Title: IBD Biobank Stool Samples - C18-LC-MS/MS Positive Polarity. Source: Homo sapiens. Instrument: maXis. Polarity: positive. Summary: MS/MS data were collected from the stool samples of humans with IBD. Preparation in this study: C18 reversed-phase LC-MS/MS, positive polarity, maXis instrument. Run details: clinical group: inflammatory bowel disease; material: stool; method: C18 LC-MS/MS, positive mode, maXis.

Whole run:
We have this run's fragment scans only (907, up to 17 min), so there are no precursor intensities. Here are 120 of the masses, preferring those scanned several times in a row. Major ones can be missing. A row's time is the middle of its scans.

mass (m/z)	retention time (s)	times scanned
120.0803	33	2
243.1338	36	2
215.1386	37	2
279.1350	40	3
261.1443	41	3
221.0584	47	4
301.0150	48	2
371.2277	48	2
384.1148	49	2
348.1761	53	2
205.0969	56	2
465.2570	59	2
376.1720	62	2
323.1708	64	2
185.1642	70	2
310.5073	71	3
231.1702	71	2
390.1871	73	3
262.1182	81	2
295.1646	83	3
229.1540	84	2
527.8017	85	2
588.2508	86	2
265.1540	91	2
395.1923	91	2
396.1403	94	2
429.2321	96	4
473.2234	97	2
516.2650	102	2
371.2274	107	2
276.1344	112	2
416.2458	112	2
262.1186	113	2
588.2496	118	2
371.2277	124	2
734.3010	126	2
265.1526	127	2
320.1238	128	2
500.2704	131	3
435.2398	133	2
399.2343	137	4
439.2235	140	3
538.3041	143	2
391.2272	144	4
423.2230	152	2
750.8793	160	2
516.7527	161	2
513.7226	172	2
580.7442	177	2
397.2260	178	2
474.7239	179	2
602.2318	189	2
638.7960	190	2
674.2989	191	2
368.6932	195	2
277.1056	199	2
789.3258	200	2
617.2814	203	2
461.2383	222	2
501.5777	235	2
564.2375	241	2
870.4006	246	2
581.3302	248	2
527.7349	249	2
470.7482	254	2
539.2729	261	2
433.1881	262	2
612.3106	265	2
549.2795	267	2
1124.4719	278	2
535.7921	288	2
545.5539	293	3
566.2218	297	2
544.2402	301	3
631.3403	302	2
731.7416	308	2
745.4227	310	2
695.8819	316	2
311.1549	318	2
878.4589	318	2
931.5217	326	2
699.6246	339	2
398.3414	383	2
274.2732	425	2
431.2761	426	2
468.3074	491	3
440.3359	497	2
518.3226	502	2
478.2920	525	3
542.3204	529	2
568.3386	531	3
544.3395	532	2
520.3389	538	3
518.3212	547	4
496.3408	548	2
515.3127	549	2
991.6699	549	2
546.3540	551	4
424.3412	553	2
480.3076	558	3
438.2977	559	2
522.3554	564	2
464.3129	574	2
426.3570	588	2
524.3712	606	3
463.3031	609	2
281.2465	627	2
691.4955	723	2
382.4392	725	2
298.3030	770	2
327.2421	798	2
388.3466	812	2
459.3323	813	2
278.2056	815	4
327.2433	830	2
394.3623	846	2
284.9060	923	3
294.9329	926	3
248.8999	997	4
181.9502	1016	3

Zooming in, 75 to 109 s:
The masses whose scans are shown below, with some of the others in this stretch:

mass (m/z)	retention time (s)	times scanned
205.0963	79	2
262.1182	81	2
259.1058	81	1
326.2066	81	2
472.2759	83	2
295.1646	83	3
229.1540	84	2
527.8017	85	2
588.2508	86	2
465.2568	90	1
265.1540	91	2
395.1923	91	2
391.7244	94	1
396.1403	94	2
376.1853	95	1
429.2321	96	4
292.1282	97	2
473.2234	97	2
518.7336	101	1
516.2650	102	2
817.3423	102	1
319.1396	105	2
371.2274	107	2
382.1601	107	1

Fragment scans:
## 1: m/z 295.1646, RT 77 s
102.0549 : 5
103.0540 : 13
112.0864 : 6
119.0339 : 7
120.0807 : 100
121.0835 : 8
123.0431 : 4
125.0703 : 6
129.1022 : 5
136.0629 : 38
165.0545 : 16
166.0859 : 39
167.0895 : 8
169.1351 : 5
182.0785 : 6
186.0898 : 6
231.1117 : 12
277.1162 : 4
Ion C15H23N2O4+, likely [M+H]+ of C15H22N2O4; structure open. Confidence 0.76. Class: Carboxylic acids and derivatives.
Assigned peaks:
  102.0549 C4H8NO2+
  103.0540 C8H7+
  119.0339 C4H7O4+
  123.0431 C7H7O2+
  125.0703 C6H9N2O+
  136.0629 C7H8N2O+•
  165.0545 C9H9O3+
  166.0859 C9H12NO2+
  186.0898 C12H12NO+
  231.1117 C13H15N2O2+
Candidates for C15H22N2O4 [M+H]+, with the chance of each:
  H-Leu-Tyr-OH, CC(C)CC(N)C(=O)NC(Cc1ccc(O)cc1)C(=O)O: 0.12
  Ile-Tyr, CCC(C)C(N)C(=O)NC(Cc1ccc(O)cc1)C(=O)O: 0.03
  something else: 0.85

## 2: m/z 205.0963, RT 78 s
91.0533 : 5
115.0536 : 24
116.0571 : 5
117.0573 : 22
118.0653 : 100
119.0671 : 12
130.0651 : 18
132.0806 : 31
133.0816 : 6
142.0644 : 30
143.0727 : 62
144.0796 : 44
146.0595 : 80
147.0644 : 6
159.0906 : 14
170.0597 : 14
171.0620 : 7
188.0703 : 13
C11H12N2O2, seen as [M+H]+. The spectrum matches Tryptophan, NC(Cc1c[nH]c2ccccc12)C(=O)O (MSI level 2). Compound class: Organoheterocyclic compounds / Indoles and derivatives.
Assigned peaks:
  91.0533 C7H7+
  115.0536 C9H7+
  117.0573 C8H7N+•
  118.0653 C8H8N+ from *c1c[nH]c2ccccc12
  130.0651 C9H8N+ indolylmethyl (quinolinium)
  132.0806 C9H10N+ from *Cc1c[nH]c2ccccc12
  142.0644 C10H8N+
  143.0727 C10H9N+•
  144.0796 C10H10N+
  146.0595 C9H8NO+
  159.0906 C10H11N2+ tryptophan immonium
  170.0597 C11H8NO+
  188.0703 C11H10NO2+

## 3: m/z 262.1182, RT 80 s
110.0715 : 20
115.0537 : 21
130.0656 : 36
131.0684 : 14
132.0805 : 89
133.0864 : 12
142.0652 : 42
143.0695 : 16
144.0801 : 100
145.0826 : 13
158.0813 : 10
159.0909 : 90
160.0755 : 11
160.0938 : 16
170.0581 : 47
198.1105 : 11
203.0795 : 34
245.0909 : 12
C13H15N3O3, [M+H]+: Trp-gly or an isomer (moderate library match). NC(Cc1c[nH]c2ccccc12)C(=O)NCC(=O)O. Compound class: Carboxylic acids and derivatives.
Assigned peaks:
  115.0537 C9H7+
  130.0656 C9H8N+
  132.0805 C9H10N+
  142.0652 C10H8N+
  144.0801 C10H10N+
  158.0813 C7H12NO3+
  159.0909 C10H11N2+
  160.0755 C10H10NO+
  203.0795 C11H11N2O2+
  245.0909 C13H13N2O3+

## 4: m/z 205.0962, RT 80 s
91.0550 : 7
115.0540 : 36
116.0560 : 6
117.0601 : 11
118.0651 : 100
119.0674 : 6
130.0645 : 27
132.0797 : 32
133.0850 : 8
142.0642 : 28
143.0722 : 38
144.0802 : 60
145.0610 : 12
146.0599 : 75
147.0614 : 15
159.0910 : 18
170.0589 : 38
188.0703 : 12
Neutral formula C11H12N2O2 ([M+H]+); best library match Tryptophan, SMILES NC(Cc1c[nH]c2ccccc12)C(=O)O. (Organoheterocyclic compounds > Indoles and derivatives).
Assigned peaks:
  91.0550 C7H7+
  115.0540 C9H7+
  118.0651 C8H8N+ from *c1c[nH]c2ccccc12
  130.0645 C9H8N+ indolylmethyl (quinolinium)
  132.0797 C9H10N+ from *Cc1c[nH]c2ccccc12
  142.0642 C10H8N+
  143.0722 C10H9N+•
  144.0802 C10H10N+
  146.0599 C9H8NO+
  159.0910 C10H11N2+ tryptophan immonium
  170.0589 C11H8NO+
  188.0703 C11H10NO2+

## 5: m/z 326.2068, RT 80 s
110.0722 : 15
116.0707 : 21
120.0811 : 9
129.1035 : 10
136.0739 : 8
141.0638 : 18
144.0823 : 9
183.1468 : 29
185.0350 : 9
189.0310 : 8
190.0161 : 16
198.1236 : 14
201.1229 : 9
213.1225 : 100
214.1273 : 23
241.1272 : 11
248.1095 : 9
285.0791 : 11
Ion C16H28N3O4+, likely [M+H]+ of C16H27N3O4; structure open. Confidence 0.74.
Assigned peaks:
  116.0707 C5H10NO2+
  198.1236 C9H16N3O2+
  201.1229 C9H17N2O3+
  213.1225 C10H17N2O3+
Candidates for C16H27N3O4 [M+H]+, with the chance of each:
  Ile-Pro-Pro, CCC(C)C(N)C(=O)N1CCCC1C(=O)N1CCCC1C(=O)O: 0.43
  Leu-Pro-Pro, CC(C)CC(N)C(=O)N1CCCC1C(=O)N1CCCC1C(=O)O: 0.09
  something else: 0.48

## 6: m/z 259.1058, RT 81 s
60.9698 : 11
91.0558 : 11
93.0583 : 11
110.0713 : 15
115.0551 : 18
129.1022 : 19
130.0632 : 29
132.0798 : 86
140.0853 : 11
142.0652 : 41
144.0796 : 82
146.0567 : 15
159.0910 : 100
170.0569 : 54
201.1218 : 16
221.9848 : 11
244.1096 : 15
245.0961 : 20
Losses from the precursor: C5H7NO3 to 130.0632. Small ions: 159.0910 C10H11N2+, 142.0652 C10H8N+, 132.0798 C9H10N+. Formula: undetermined. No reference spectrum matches.

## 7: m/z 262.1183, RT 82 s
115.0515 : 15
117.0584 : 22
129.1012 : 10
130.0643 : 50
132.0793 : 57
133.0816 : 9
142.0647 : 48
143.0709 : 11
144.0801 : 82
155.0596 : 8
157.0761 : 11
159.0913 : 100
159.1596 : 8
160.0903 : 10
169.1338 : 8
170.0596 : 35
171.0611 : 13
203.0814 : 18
Likely Trp-gly, NC(Cc1c[nH]c2ccccc12)C(=O)NCC(=O)O or a close isomer (C13H15N3O3, [M+H]+). Confidence 0.86. Class: Carboxylic acids and derivatives.
Assigned peaks:
  130.0643 C9H8N+
  132.0793 C9H10N+
  142.0647 C10H8N+
  144.0801 C10H10N+
  155.0596 C10H7N2+
  157.0761 C10H9N2+
  159.0913 C10H11N2+
  170.0596 C11H8NO+
  203.0814 C11H11N2O2+

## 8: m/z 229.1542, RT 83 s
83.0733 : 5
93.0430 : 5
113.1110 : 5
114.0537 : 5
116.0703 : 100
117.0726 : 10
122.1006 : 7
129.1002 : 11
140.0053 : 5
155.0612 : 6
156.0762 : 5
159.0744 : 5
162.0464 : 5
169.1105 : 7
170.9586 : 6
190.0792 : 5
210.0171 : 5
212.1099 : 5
Best ion formula, uncertain: C11H21N2O3+. Confidence 0.55. Class: Carboxylic acids and derivatives.
Assigned peaks:
  114.0537 C5H8NO2+
  116.0703 C5H10NO2+

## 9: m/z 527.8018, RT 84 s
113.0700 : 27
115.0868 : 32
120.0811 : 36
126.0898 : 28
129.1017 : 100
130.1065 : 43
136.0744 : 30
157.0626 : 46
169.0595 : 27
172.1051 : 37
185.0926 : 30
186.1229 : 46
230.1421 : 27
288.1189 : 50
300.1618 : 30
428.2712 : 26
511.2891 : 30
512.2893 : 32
Small ions: 115.0868 C5H11N2O+. Formula: undetermined. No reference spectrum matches.

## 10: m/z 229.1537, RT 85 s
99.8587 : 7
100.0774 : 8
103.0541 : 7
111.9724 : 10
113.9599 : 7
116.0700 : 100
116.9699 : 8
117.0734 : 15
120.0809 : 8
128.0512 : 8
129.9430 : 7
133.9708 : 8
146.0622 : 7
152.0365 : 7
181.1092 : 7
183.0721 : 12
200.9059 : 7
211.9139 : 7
Best ion formula, uncertain: C11H21N2O3+. Confidence 0.53.
Assigned peaks:
  103.0541 C8H7+
  116.0700 C5H10NO2+

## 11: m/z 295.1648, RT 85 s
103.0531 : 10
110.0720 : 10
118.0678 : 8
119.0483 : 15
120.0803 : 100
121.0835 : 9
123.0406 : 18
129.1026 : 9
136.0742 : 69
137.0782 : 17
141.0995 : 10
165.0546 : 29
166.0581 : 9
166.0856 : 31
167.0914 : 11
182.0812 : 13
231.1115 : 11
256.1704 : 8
Best ion formula, uncertain: C15H23N2O4+. Confidence 0.63.
Assigned peaks:
  103.0531 C8H7+
  119.0483 C8H7O+
  123.0406 C2H7N2O4+
  136.0742 C8H10NO+
  165.0546 C9H9O3+
  166.0856 C9H12NO2+
  182.0812 C9H12NO3+
  231.1115 C13H15N2O2+
Candidates for C15H22N2O4 [M+H]+, with the chance of each:
  H-Leu-Tyr-OH, CC(C)CC(N)C(=O)NC(Cc1ccc(O)cc1)C(=O)O: 0.07
  2-(6-aminohexanoylamino)-3-(4-hydroxyphenyl)propanoic acid, NCCCCCC(=O)NC(Cc1ccc(O)cc1)C(=O)O: 0.06
  something else: 0.87

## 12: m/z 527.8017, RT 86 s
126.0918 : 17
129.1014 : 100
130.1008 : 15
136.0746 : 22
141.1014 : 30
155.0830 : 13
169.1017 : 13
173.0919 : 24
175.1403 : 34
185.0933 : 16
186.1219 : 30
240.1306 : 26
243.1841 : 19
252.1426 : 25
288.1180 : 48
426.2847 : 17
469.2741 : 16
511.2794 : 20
Small ions: 169.1017 C13H13+, 126.0918 C7H12NO+. Formula: undetermined. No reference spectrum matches.

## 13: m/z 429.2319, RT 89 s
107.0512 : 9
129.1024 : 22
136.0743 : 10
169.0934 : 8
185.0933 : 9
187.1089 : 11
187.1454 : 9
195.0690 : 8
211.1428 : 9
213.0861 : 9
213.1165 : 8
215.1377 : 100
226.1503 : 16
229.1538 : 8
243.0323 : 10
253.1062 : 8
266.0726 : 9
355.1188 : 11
Best ion formula, uncertain: C19H33N4O7+. This scan alone may not settle the call. Confidence 0.53.
Assigned peaks:
  136.0743 C8H10NO+
  187.1089 C11H13N3+•
  211.1428 C11H19N2O2+
  213.0861 C9H13N2O4+
  215.1377 C10H19N2O3+
  229.1538 C11H21N2O3+
  253.1062 C13H17O5+

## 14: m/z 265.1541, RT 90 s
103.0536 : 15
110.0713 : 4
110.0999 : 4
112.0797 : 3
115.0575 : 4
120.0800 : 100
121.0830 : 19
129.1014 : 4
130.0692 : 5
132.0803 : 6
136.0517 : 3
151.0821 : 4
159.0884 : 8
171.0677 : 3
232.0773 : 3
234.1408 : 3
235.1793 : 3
[M+H]+ of C14H20N2O3; a weak lead is Phenylalanylvaline, CC(C)C(NC(=O)C(N)Cc1ccccc1)C(=O)O or something close to it. Confidence 0.56. Class: Carboxylic acids and derivatives.
Assigned peaks:
  103.0536 C8H7+
  132.0803 C9H10N+
Candidates for C14H20N2O3 [M+H]+, with the chance of each:
  Phenylalanylvaline, CC(C)C(NC(=O)C(N)Cc1ccccc1)C(=O)O: 0.14
  something else: 0.86

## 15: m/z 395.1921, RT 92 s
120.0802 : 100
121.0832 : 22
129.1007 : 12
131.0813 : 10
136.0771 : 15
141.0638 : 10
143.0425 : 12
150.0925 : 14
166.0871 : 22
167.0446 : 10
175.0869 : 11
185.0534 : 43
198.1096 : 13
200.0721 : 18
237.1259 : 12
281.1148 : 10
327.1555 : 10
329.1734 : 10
Formula: undetermined. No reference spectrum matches.

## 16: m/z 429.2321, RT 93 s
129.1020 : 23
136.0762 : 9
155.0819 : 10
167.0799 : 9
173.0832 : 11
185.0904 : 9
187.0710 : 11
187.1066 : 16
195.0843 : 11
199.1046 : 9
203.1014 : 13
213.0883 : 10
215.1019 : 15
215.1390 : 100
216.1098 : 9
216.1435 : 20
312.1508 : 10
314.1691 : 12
Small ions: 136.0762 C8H10NO+. Formula: undetermined. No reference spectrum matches.

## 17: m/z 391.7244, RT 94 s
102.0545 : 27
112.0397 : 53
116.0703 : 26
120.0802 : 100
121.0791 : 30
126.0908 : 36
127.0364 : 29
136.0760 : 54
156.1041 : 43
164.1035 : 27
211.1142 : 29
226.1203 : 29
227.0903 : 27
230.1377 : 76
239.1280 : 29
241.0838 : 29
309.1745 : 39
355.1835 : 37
Small ions: 136.0760 C8H10NO+, 116.0703 C5H10NO2+, 112.0397 C5H6NO2+, 102.0545 C4H8NO2+. Formula: undetermined. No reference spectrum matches.

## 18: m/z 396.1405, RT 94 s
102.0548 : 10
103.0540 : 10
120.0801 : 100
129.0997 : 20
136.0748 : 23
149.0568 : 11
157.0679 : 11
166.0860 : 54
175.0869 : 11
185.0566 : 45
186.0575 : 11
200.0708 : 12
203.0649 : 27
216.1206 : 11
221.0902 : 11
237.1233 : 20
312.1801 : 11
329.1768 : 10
Ion C17H22N3O8+, likely [M+H]+ of C17H21N3O8; structure open. Confidence 0.74.
Assigned peaks:
  102.0548 C4H8NO2+
  103.0540 C8H7+
  136.0748 C8H10NO+
  149.0568 C7H7N3O+•
  166.0860 C9H12NO2+
  175.0869 C10H11N2O+
  185.0566 C10H7N3O+•
  200.0708 C12H10NO2+
  203.0649 C7H11N2O5+
  221.0902 C11H13N2O3+
  237.1233 C12H17N2O3+
Candidates for C17H21N3O8 [M+H]+, with the chance of each:
  Asp-Asp-Phe, NC(CC(=O)O)C(=O)NC(CC(=O)O)C(=O)NC(Cc1ccccc1)C(=O)O: 0.32
  Phe-Asp-Asp, NC(Cc1ccccc1)C(=O)NC(CC(=O)O)C(=O)NC(CC(=O)O)C(=O)O: 0.04
  NC(C(=O)O)C(=O)NC(CCC(=O)O)C(=O)NC(Cc1ccccc1)C(=O)O (in silico): 0.03
  something else: 0.61

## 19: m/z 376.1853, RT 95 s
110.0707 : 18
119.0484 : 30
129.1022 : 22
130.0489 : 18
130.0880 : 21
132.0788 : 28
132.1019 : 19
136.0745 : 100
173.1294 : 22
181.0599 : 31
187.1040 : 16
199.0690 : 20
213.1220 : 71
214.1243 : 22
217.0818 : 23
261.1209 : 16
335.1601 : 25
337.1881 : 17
Best ion formula, uncertain: C19H26N3O5+. Confidence 0.55.
Assigned peaks:
  110.0707 C5H8N3+
  119.0484 C8H7O+
  130.0489 C5H8NO3+
  132.1019 C6H14NO2+
  136.0745 C8H10NO+
  181.0599 C8H9N2O3+
  213.1220 C10H17N2O3+
  217.0818 C8H13N2O5+
  261.1209 C14H17N2O3+
  335.1601 C17H23N2O5+
Candidates for C19H25N3O5 [M+H]+, with the chance of each:
  Tyr-Pro-Pro, NC(Cc1ccc(O)cc1)C(=O)N1CCCC1C(=O)N1CCCC1C(=O)O: 0.36
  something else: 0.64

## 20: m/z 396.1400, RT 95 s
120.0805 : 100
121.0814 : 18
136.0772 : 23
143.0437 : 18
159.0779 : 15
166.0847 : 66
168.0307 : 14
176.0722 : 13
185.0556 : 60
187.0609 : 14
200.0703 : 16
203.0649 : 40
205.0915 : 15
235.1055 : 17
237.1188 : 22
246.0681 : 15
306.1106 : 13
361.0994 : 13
Ion C17H22N3O8+, likely [M+H]+ of C17H21N3O8; structure open. Confidence 0.74.
Assigned peaks:
  143.0437 C5H7N2O3+
  159.0779 C9H9N3+•
  166.0847 C9H12NO2+
  185.0556 C7H9N2O4+
  200.0703 C12H10NO2+
  203.0649 C7H11N2O5+
  235.1055 C12H15N2O3+
  306.1106 C16H18O6+•
  361.0994 C17H17N2O7+
Candidates for C17H21N3O8 [M+H]+, with the chance of each:
  Asp-Asp-Phe, NC(CC(=O)O)C(=O)NC(CC(=O)O)C(=O)NC(Cc1ccccc1)C(=O)O: 0.22
  NC(C(=O)O)C(=O)NC(CCC(=O)O)C(=O)NC(Cc1ccccc1)C(=O)O (in silico): 0.04
  Phe-Asp-Asp, NC(Cc1ccccc1)C(=O)NC(CC(=O)O)C(=O)NC(CC(=O)O)C(=O)O: 0.03
  something else: 0.71

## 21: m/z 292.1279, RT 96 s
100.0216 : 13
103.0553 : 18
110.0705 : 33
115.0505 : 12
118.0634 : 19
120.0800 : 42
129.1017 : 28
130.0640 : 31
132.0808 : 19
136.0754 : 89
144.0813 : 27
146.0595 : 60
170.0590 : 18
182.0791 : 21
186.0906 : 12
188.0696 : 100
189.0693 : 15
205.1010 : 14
Ion formula C14H18N3O4+; adduct and structure open. Confidence 0.99. Class: Carboxylic acids and derivatives.
Assigned peaks:
  110.0705 C5H8N3+
  115.0505 C4H7N2O2+
  130.0640 C9H8N+
  132.0808 C9H10N+
  136.0754 C8H10NO+
  144.0813 C10H10N+
  146.0595 C9H8NO+
  170.0590 C11H8NO+
  182.0791 C9H12NO3+
  186.0906 C12H12NO+
  188.0696 C11H10NO2+

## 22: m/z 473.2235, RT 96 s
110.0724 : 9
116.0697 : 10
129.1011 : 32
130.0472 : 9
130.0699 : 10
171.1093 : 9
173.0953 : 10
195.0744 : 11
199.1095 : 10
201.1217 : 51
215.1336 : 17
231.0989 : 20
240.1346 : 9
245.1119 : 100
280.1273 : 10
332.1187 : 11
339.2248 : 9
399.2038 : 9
Small ions: 116.0697 C5H10NO2+. Formula: undetermined. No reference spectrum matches.

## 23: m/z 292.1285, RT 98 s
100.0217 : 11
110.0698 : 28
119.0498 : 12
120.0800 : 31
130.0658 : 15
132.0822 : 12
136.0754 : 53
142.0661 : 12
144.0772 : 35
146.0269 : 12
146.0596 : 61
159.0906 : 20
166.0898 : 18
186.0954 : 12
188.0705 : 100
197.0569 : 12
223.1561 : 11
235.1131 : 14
Ion formula C14H18N3O4+; adduct and structure open. Confidence 0.99. Class: Carboxylic acids and derivatives.
Assigned peaks:
  110.0698 C5H8N3+
  119.0498 C8H7O+
  130.0658 C9H8N+
  136.0754 C8H10NO+
  144.0772 C5H10N3O2+
  146.0596 C9H8NO+
  159.0906 C10H11N2+
  188.0705 C11H10NO2+
  197.0569 C11H7N3O+•

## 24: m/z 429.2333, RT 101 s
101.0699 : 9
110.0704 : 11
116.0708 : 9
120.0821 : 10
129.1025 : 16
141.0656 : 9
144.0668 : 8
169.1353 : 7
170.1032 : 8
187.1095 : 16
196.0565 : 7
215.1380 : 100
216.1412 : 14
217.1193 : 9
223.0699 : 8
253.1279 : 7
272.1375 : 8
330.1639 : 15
Small ions: 116.0708 C5H10NO2+, 101.0699 C4H9N2O+. Formula: undetermined. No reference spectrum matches.

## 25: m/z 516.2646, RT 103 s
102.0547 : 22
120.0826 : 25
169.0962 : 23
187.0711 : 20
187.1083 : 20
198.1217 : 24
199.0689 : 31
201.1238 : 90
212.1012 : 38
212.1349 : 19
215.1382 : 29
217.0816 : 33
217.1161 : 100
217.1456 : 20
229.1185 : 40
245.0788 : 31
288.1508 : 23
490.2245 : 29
Small ions: 102.0547 C4H8NO2+. Formula: undetermined. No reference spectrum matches.

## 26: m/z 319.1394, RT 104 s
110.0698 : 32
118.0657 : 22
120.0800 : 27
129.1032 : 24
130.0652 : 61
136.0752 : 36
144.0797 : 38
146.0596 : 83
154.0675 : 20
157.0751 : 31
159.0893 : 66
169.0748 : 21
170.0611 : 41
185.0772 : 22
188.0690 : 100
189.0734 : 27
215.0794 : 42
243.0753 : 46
Best ion formula, uncertain: C15H19N4O4+. Confidence 0.64.
Assigned peaks:
  110.0698 C5H8N3+
  118.0657 C8H8N+
  130.0652 C9H8N+
  136.0752 C8H10NO+
  144.0797 C10H10N+
  146.0596 C9H8NO+
  157.0751 C10H9N2+
  169.0748 C11H9N2+
  188.0690 C11H10NO2+
  215.0794 C12H11N2O2+
  243.0753 C13H11N2O3+
Candidates for C15H18N4O4 [M+H]+, with the chance of each:
  Asn-Trp, NC(=O)CC(N)C(=O)NC(Cc1c[nH]c2ccccc12)C(=O)O: 0.14
  NCC(=O)NCC(=O)NC(Cc1c[nH]c2ccccc12)C(=O)O: 0.09
  NCC(=O)NC(Cc1c[nH]c2ccccc12)C(=O)NCC(=O)O: 0.07
  CC(NC(N)=O)C(=O)NC(Cc1c[nH]c2ccccc12)C(=O)O (in silico): 0.03
  O=NCNCCC(=O)NC(Cc1c[nH]c2ccccc12)C(=O)O (in silico): 0.03
  something else: 0.64

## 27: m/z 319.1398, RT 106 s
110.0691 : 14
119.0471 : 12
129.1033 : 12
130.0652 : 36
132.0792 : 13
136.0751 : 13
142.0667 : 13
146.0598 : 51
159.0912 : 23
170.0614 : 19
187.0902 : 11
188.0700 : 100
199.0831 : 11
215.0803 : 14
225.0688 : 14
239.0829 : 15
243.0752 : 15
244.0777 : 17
Likely Asn-Trp, NC(=O)CC(N)C(=O)NC(Cc1c[nH]c2ccccc12)C(=O)O or a close isomer (C15H18N4O4, [M+H]+). Confidence 0.70. Class: Carboxylic acids and derivatives.
Assigned peaks:
  119.0471 C6H5N3+•
  130.0652 C9H8N+
  132.0792 C9H10N+
  136.0751 C8H10NO+
  146.0598 C9H8NO+
  159.0912 C10H11N2+
  188.0700 C11H10NO2+
  215.0803 C12H11N2O2+
  243.0752 C13H11N2O3+

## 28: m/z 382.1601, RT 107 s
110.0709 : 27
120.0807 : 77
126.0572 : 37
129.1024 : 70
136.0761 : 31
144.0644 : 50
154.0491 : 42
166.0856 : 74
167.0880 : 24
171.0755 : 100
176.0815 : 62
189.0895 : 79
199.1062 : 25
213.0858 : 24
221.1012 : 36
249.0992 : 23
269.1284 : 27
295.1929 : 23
Ion C17H24N3O7+, likely [M+H]+ of C17H23N3O7; structure open. Confidence 0.78.
Assigned peaks:
  110.0709 C5H8N3+
  136.0761 C8H10NO+
  144.0644 C6H10NO3+
  154.0491 C7H8NO3+
  166.0856 C9H12NO2+
  171.0755 C7H11N2O3+
  176.0815 C9H10N3O+
  189.0895 C12H13O2+
  199.1062 C9H15N2O3+
  213.0858 C9H13N2O4+
  221.1012 C9H17O6+
  249.0992 C13H15NO4+•
  269.1284 C16H17N2O2+
Candidates for C17H23N3O7 [M+H]+, with the chance of each:
  Glu-Ser-Phe, NC(CCC(=O)O)C(=O)NC(CO)C(=O)NC(Cc1ccccc1)C(=O)O: 0.14
  Ser-Glu-Phe, NC(CO)C(=O)NC(CCC(=O)O)C(=O)NC(Cc1ccccc1)C(=O)O: 0.10
  something else: 0.76

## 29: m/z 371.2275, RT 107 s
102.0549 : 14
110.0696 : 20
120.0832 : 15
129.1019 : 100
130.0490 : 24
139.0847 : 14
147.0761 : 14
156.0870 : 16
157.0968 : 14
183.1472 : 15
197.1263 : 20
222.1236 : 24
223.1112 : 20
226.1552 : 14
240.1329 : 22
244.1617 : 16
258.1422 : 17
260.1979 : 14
Small ions: 130.0490 C5H8NO3+, 102.0549 C4H8NO2+. Formula: undetermined. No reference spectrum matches.

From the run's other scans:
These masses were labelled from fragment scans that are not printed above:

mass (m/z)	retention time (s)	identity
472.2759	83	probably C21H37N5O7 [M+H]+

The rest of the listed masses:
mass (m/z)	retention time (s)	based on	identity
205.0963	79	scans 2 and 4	putatively Tryptophan, C11H12N2O2 [M+H]+
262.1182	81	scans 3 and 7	likely Trp-gly or an isomer, C13H15N3O3 [M+H]+
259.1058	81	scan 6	unlabelled
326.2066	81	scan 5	probably C16H27N3O4 [M+H]+
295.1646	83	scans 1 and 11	probably C15H22N2O4 [M+H]+
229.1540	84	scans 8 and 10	tentatively C11H21N2O3+
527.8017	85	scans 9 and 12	unlabelled
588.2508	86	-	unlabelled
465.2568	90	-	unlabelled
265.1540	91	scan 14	tentatively Phenylalanylvaline or an isomer, C14H20N2O3 [M+H]+
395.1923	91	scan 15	unlabelled
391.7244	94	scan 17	unlabelled
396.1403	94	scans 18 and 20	probably C17H21N3O8 [M+H]+
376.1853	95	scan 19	tentatively C19H26N3O5+
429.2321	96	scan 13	tentatively C19H33N4O7+
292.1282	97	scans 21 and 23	C14H18N3O4+
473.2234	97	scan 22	unlabelled
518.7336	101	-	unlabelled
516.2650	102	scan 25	unlabelled
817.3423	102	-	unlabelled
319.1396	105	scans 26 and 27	likely Asn-Trp or an isomer, C15H18N4O4 [M+H]+
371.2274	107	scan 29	unlabelled
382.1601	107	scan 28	probably C17H23N3O7 [M+H]+